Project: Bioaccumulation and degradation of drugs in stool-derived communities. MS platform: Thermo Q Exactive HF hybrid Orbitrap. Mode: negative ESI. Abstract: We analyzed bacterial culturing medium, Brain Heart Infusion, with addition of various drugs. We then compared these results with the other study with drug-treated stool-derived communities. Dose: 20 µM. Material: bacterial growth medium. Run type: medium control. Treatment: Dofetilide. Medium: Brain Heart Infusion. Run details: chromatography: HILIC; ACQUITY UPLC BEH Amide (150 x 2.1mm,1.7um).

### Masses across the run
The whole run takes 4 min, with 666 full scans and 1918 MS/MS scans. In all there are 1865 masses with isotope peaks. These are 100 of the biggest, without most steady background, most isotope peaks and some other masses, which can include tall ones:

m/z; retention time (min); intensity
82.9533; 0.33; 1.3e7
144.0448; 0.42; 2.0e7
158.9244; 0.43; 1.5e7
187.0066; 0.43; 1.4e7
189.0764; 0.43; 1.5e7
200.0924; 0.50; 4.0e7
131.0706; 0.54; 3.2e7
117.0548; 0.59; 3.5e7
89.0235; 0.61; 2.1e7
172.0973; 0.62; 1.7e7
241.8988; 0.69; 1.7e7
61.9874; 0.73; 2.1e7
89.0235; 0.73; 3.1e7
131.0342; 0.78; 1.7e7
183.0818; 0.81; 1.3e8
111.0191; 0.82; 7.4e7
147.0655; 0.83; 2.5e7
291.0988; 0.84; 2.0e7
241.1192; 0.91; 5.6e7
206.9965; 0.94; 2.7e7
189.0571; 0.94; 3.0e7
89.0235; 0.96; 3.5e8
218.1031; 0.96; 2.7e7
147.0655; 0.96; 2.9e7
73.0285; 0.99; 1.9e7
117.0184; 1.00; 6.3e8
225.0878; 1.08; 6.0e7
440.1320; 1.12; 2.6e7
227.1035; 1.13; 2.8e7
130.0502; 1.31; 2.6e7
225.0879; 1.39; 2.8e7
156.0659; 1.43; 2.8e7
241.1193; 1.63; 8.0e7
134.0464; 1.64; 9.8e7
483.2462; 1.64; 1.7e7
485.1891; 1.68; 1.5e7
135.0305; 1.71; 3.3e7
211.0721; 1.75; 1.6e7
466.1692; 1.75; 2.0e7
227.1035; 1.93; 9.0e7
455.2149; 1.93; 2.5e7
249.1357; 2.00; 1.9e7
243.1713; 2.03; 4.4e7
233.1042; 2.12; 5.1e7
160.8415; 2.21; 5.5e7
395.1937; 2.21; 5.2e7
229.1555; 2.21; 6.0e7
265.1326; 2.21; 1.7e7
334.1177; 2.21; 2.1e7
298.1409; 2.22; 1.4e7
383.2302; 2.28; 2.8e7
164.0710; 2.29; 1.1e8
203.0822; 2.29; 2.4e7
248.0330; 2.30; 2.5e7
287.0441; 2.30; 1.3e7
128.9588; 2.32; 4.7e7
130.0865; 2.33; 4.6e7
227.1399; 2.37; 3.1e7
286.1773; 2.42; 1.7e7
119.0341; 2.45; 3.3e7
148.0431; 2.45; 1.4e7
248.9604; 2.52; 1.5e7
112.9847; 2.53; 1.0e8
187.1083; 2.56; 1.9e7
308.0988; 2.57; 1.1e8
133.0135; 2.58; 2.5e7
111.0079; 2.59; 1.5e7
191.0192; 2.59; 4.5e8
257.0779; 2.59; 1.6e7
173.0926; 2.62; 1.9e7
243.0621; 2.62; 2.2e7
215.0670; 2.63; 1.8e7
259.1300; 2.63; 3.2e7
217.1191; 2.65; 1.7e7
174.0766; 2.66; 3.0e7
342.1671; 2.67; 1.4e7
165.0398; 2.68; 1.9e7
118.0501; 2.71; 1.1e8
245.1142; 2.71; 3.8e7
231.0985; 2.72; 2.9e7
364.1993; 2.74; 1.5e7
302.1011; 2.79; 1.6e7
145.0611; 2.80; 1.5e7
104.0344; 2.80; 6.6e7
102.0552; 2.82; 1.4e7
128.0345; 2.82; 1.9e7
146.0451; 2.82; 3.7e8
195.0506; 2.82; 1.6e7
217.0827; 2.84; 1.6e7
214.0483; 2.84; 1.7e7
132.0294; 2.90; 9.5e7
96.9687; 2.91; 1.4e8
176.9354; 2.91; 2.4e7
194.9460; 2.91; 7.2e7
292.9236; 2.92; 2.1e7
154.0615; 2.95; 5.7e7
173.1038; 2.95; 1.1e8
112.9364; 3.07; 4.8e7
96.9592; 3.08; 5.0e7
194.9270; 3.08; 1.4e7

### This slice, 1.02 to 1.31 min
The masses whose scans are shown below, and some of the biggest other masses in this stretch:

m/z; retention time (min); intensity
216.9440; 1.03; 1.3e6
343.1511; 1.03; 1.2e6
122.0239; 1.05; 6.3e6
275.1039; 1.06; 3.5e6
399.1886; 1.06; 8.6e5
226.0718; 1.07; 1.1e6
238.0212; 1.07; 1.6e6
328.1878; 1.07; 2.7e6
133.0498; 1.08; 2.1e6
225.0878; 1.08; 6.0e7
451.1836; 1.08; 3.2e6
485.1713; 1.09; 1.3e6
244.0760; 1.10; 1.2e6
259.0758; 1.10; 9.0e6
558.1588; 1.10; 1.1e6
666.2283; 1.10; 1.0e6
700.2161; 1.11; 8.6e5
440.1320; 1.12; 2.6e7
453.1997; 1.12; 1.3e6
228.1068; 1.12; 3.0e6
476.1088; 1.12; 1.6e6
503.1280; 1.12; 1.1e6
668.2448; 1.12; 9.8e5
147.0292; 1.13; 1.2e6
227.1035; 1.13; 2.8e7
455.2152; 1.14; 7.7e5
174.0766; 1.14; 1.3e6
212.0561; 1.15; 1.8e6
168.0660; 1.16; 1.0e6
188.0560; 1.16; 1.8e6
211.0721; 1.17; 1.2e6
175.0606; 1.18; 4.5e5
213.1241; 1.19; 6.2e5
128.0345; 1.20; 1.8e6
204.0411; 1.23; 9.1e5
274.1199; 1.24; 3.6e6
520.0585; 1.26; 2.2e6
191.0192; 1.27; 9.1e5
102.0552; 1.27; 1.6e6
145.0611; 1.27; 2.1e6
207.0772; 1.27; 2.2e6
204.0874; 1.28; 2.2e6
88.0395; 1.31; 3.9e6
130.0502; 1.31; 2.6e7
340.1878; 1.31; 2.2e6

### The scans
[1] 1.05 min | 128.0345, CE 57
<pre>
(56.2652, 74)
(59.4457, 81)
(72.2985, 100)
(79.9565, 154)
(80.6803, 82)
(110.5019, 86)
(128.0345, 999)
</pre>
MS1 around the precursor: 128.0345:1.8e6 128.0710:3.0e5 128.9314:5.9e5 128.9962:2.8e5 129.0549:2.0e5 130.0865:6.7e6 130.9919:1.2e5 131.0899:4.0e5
Ion formula C5H6NO3-; adduct and structure open. Possibly formed in the source.

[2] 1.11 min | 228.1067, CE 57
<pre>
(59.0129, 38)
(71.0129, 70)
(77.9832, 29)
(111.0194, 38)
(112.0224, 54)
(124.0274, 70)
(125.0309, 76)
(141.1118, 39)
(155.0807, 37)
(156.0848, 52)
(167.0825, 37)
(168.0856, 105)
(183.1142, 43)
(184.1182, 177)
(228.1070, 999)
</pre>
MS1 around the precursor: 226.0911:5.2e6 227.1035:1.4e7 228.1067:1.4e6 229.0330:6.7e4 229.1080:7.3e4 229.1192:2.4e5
Tentative composition C10H15N2O4-. The selected precursor is its M+1 isotope peak.

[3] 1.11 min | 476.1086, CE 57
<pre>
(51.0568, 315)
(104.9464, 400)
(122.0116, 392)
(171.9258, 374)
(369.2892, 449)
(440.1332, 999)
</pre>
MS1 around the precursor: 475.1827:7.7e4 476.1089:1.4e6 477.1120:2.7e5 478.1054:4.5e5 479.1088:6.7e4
Ion formula C19H27ClN3O5S2-; adduct and structure open. Another ion of the same compound would help confirm this.

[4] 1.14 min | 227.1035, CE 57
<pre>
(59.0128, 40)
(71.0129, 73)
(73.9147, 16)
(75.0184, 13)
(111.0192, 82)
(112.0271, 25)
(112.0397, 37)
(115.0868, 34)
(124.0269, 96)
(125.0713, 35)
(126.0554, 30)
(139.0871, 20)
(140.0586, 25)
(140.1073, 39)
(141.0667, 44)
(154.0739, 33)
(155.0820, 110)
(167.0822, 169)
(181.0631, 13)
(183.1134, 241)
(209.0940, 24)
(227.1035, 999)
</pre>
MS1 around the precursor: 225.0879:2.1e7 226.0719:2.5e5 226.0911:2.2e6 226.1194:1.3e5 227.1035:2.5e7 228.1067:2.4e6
Ion formula C10H15N2O4-; adduct and structure open. (p = 1.00).
Fragment ions: 227.1035 C10H15N2O4- (precursor); 183.1134 C9H15N2O2- loss of CO2; 167.0822 C8H11N2O2- loss of C2H4O2; 155.0820 C7H11N2O2- loss of C3H4O2; 141.0667 C6H9N2O2- loss of C4H6O2; 140.1073 C8H14NO- loss of C2HNO3; 139.0871 C7H11N2O- loss of C3H4O3; 126.0554 C6H8NO2-; 125.0713 C6H9N2O-; 115.0868 C5H11N2O-; 112.0397 C5H6NO2-; 111.0192 C4H3N2O2-; 71.0129 C3H3O2-; 59.0128 C2H3O2-

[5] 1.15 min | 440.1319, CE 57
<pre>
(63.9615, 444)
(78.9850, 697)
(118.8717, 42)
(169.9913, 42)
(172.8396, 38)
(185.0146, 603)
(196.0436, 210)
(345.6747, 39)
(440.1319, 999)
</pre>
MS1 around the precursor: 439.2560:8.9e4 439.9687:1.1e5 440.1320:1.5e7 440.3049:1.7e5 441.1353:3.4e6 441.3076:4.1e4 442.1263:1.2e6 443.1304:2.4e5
Elutes with scan 3, and the two masses fit one molecule, C19H27N3O5S2, as [M+Cl]- there and [M-H]- here. [M-H]- of Dofetilide (C19H27N3O5S2); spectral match. CN(CCOc1ccc(NS(C)(=O)=O)cc1)CCc1ccc(NS(C)(=O)=O)cc1.
Fragment ions: 440.1319 C19H26N3O5S2- (precursor); 196.0436 C9H10NO2S- (*CCc1ccc(NS(C)(=O)=O)cc1); 169.9913 C6H4NO3S-; 78.9850 CH3O2S-

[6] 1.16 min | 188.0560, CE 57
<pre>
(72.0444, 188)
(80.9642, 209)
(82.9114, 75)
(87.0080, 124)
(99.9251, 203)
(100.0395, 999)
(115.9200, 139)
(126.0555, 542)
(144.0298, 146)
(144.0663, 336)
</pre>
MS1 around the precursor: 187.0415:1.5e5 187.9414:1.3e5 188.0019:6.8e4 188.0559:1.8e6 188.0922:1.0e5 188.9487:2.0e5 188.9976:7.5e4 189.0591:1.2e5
Ion formula C7H10NO5-; adduct and structure open. (p = 1.00).
Fragment ions: 144.0663 C6H10NO3- loss of CO2; 144.0298 C5H6NO4- loss of C2H4O; 126.0555 C6H8NO2- loss of CH2O3; 100.0395 C4H6NO2- loss of C3H4O3; 87.0080 C3H3O3-; 72.0444 C3H6NO-

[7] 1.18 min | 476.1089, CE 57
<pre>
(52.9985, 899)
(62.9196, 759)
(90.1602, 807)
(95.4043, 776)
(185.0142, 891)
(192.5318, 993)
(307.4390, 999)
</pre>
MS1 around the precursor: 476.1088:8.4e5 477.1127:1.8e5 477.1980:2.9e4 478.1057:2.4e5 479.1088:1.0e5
Appears at about the same time as scan 5, and the two masses fit one molecule, C19H27N3O5S2, as [M-H]- there and [M+Cl]- here. That would make the ion C19H27ClN3O5S2-.

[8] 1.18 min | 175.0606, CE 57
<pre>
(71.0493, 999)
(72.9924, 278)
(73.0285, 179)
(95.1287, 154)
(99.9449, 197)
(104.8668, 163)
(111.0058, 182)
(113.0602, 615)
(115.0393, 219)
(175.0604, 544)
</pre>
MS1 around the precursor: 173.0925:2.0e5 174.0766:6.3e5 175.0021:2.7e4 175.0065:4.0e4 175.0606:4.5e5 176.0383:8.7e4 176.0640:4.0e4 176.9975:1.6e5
Ion formula C7H11O5-; adduct and structure open. (p = 1.00).
Fragment ions: 175.0604 C7H11O5- (precursor); 115.0393 C5H7O3- loss of C2H4O2; 113.0602 C6H9O2- loss of CH2O3; 73.0285 C3H5O2-; 72.9924 C2HO3-; 71.0493 C4H7O-

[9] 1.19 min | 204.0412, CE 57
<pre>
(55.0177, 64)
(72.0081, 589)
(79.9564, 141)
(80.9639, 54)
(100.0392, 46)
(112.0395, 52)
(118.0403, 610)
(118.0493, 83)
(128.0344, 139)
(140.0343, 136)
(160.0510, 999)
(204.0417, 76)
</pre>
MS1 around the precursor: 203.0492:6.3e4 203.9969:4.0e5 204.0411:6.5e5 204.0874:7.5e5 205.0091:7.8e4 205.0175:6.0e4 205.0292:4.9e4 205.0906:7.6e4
Ion C9H6N3O3-, likely [M-H]- of C9H7N3O3; structure open. (p = 0.88) The spectrum may be mixed.
Fragment ions: 204.0417 C9H6N3O3- (precursor); 160.0510 C8H6N3O- loss of CO2; 118.0403 C6H4N3- loss of C3H2O3; 72.0081 C2H2NO2-; 55.0177 C3H3O-

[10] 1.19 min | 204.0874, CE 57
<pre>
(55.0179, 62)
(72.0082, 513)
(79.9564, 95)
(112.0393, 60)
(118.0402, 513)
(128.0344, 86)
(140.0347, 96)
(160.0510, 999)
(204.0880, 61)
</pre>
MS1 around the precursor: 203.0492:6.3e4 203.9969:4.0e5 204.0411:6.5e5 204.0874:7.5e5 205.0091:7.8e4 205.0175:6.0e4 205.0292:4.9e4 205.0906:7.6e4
Ion formula C8H14NO5-; adduct and structure open. Some main peaks are unassigned, so the spectrum may be mixed. The spectrum may be mixed.

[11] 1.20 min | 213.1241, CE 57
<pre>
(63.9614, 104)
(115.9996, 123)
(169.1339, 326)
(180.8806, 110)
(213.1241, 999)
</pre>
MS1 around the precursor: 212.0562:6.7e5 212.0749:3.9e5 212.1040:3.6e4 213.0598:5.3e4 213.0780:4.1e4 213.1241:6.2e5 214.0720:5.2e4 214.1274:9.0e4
[M-H]- of C10H18N2O3; best candidate, uncertain: Dethiobiotin, CC1NC(=O)NC1CCCCCC(=O)O.

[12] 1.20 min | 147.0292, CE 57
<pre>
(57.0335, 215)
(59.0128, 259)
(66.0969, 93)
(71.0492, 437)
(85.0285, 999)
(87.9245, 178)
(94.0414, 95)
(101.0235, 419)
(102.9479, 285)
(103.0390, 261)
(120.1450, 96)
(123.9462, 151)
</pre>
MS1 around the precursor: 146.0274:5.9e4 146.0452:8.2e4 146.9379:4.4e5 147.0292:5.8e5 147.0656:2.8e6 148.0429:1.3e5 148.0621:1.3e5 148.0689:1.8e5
Ion formula C5H7O5-; adduct and structure open. (p = 1.00).
Fragment ions: 103.0390 C4H7O3- loss of CO2; 101.0235 C4H5O3- loss of CH2O2; 85.0285 C4H5O2- loss of CH2O3; 59.0128 C2H3O2- loss of C3H4O3; 57.0335 C3H5O- loss of C2H2O4

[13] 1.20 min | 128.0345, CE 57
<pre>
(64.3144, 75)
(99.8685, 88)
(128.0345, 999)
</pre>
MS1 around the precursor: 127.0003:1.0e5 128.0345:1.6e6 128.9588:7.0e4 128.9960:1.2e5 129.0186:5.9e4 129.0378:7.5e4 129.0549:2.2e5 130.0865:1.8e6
Tentative composition C5H6NO3-. A better scan would help confirm this.

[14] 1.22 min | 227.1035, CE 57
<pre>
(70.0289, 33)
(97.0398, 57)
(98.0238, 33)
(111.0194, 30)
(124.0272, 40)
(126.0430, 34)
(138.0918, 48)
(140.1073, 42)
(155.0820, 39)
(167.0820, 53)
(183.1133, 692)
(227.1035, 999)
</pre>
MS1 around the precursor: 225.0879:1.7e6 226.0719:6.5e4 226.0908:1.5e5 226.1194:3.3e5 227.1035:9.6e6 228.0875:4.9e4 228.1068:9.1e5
Ion C10H15N2O4-, likely [M-H]- of C10H16N2O4; structure open. (p = 0.97).
Ranked candidates for C10H16N2O4 [M-H]-: CC(C)CC1NC(=O)C(CC(=O)O)NC1=O, p=0.14; 2-(5-butan-2-yl-3,6-dioxopiperazin-2-yl)acetic acid, CCC(C)C1NC(=O)C(CC(=O)O)NC1=O (in silico), p=0.08; other, p=0.78
Fragment ions: 227.1035 C10H15N2O4- (precursor); 183.1133 C9H15N2O2- loss of CO2; 167.0820 C8H11N2O2- loss of C2H4O2; 155.0820 C7H11N2O2- loss of C3H4O2; 140.1073 C8H14NO- loss of C2HNO3; 138.0918 C8H12NO- loss of C2H3NO3; 111.0194 C4H3N2O2-; 98.0238 C4H4NO2-; 97.0398 C4H5N2O-; 70.0289 C3H4NO-

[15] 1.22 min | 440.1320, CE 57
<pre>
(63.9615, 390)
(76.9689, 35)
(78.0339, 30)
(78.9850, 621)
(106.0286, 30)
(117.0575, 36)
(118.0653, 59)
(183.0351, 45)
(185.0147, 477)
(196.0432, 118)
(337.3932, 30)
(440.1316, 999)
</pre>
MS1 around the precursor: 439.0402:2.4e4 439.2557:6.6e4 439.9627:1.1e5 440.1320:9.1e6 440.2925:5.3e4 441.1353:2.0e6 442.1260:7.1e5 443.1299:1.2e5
Appears at about the same time as scan 3, and together they fit one molecule, C19H27N3O5S2, as [M+Cl]- there and [M-H]- here. [M-H]-, C19H27N3O5S2, CN(CCOc1ccc(NS(C)(=O)=O)cc1)CCc1ccc(NS(C)(=O)=O)cc1, Dofetilide [level 2].
Fragment ions: 440.1316 C19H26N3O5S2- (precursor); 196.0432 C9H10NO2S- (*CCc1ccc(NS(C)(=O)=O)cc1); 118.0653 C8H8N-; 106.0286 C6H4NO-; 78.9850 CH3O2S-; 78.0339 C5H4N-; 76.9689 CHO2S-

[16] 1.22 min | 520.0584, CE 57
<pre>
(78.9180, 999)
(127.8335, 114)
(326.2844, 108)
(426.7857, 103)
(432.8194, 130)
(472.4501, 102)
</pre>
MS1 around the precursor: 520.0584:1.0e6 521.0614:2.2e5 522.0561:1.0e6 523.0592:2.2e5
Reads as inorganic or metal-containing ion. (p = 0.65)

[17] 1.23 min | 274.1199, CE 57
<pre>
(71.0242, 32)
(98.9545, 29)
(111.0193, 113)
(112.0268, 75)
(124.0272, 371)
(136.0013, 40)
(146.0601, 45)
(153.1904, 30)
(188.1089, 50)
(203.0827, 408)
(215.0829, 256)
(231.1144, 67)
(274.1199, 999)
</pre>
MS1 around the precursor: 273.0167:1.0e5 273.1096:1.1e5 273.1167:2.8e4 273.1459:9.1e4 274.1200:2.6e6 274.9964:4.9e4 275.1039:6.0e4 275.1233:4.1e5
Likely Cyclo(S-Phe-S-Gln), NC(=O)CCC1NC(=O)C(Cc2ccccc2)NC1=O or a close isomer (C14H17N3O3, [M-H]-). (p = 0.71). Class: Carboxylic acids and derivatives.
Fragment ions: 274.1199 C14H16N3O3- (precursor); 215.0829 C12H11N2O2- loss of C2H5NO; 203.0827 C11H11N2O2- loss of C3H5NO; 146.0601 C9H8NO-; 111.0193 C4H3N2O2-; 71.0242 C2H3N2O-

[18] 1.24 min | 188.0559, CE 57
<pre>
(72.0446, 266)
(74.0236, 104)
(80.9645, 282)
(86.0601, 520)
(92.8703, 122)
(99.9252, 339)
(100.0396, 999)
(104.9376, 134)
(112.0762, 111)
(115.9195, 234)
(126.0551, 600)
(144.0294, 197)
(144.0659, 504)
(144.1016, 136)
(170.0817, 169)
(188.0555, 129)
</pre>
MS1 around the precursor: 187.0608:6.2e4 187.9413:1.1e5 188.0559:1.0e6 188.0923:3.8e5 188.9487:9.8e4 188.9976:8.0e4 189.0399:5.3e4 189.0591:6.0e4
Ion formula C7H10NO5-; adduct and structure open. (p = 1.00).
Fragment ions: 188.0555 C7H10NO5- (precursor); 144.0659 C6H10NO3- loss of CO2; 144.0294 C5H6NO4- loss of C2H4O; 126.0551 C6H8NO2- loss of CH2O3; 100.0396 C4H6NO2- loss of C3H4O3; 86.0601 C4H8NO-; 74.0236 C2H4NO2-; 72.0446 C3H6NO-

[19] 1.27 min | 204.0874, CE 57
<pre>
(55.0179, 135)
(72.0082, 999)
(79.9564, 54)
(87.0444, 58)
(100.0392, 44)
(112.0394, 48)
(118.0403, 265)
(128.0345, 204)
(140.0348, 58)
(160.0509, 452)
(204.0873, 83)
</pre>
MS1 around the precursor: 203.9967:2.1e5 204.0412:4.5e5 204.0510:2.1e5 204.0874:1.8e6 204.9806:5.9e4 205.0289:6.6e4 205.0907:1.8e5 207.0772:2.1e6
Ion formula C8H14NO5-; adduct and structure open. (p = 0.97).
Fragment ions: 204.0873 C8H14NO5- (precursor); 140.0348 C6H6NO3-; 128.0345 C5H6NO3- loss of C3H8O2; 112.0394 C5H6NO2- loss of C3H8O3; 100.0392 C4H6NO2-; 87.0444 C4H7O2-; 72.0082 C2H2NO2-; 55.0179 C3H3O-

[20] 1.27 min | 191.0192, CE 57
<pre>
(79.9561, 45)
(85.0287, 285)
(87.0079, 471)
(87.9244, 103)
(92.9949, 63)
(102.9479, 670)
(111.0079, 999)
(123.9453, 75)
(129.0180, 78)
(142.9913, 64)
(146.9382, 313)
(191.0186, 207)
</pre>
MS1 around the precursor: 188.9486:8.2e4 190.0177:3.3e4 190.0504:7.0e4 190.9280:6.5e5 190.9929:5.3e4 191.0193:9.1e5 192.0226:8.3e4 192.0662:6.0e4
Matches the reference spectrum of Citric acid. Formula C6H8O7, ion [M-H]-, structure O=C(O)CC(O)(CC(=O)O)C(=O)O.
Fragment ions: 191.0186 C6H7O7- (precursor); 129.0180 C5H5O4- loss of CH2O3; 111.0079 C5H3O3- loss of CH4O4; 87.0079 C3H3O3-; 85.0287 C4H5O2-

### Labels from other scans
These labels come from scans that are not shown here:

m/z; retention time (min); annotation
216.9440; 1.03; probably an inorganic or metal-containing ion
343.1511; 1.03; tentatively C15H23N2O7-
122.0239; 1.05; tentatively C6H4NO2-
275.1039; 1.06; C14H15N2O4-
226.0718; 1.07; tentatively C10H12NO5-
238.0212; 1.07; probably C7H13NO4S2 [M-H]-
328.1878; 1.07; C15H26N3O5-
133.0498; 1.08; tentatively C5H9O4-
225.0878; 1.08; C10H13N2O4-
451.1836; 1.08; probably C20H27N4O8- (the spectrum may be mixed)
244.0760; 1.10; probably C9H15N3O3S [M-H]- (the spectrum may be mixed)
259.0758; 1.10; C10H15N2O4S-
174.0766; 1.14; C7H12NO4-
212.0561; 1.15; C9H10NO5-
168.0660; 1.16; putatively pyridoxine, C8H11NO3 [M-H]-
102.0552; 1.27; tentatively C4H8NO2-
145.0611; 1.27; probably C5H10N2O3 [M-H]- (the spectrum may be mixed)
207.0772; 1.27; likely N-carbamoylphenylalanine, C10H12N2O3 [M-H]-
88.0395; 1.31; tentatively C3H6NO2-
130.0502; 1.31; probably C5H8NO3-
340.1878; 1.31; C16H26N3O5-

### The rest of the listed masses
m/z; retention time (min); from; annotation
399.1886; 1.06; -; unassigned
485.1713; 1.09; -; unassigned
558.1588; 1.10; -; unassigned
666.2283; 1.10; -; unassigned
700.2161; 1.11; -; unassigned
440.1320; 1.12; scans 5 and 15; putatively Dofetilide, C19H27N3O5S2 [M-H]-
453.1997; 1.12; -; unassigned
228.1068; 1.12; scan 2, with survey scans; probably an isotope peak of 227.1035
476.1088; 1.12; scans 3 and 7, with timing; probably [M+Cl]- of the molecule that gives 440.1320 (putatively Dofetilide)
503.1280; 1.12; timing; probably [M+NO3]- of the molecule that gives 440.1320 (putatively Dofetilide)
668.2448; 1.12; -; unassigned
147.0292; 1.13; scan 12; C5H7O5-
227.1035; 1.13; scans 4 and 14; probably C10H16N2O4 [M-H]-
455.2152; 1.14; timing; probably [2M-H]- of the molecule that gives 227.1035 (C10H16N2O4)
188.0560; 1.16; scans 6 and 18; C7H10NO5-
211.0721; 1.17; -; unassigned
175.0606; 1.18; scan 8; C7H11O5-
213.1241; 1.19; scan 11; tentatively Dethiobiotin, C10H18N2O3 [M-H]-
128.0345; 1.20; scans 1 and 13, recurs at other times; probably C5H6NO3- (perhaps background, or a peak's tail)
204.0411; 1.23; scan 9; probably C9H7N3O3 [M-H]- (the spectrum may be mixed)
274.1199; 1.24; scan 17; likely Cyclo(S-Phe-S-Gln) or an isomer, C14H17N3O3 [M-H]-
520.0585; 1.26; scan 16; probably an inorganic or metal-containing ion
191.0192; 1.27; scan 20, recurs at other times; putatively Citric acid, C6H8O7 [M-H]- (perhaps background, or a peak's tail)
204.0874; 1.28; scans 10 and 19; probably C8H14NO5- (the spectrum may be mixed)

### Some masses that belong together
- At 1.12 min, 3 masses probably come from one molecule, putatively Dofetilide (C19H27N3O5S2): 440.1320 [M-H]-, 476.1088 [M+Cl]- and 503.1280 [M+NO3]-.
- At 1.13 min, 2 masses probably come from one molecule, C10H16N2O4: 227.1035 [M-H]- and 455.2152 [2M-H]-.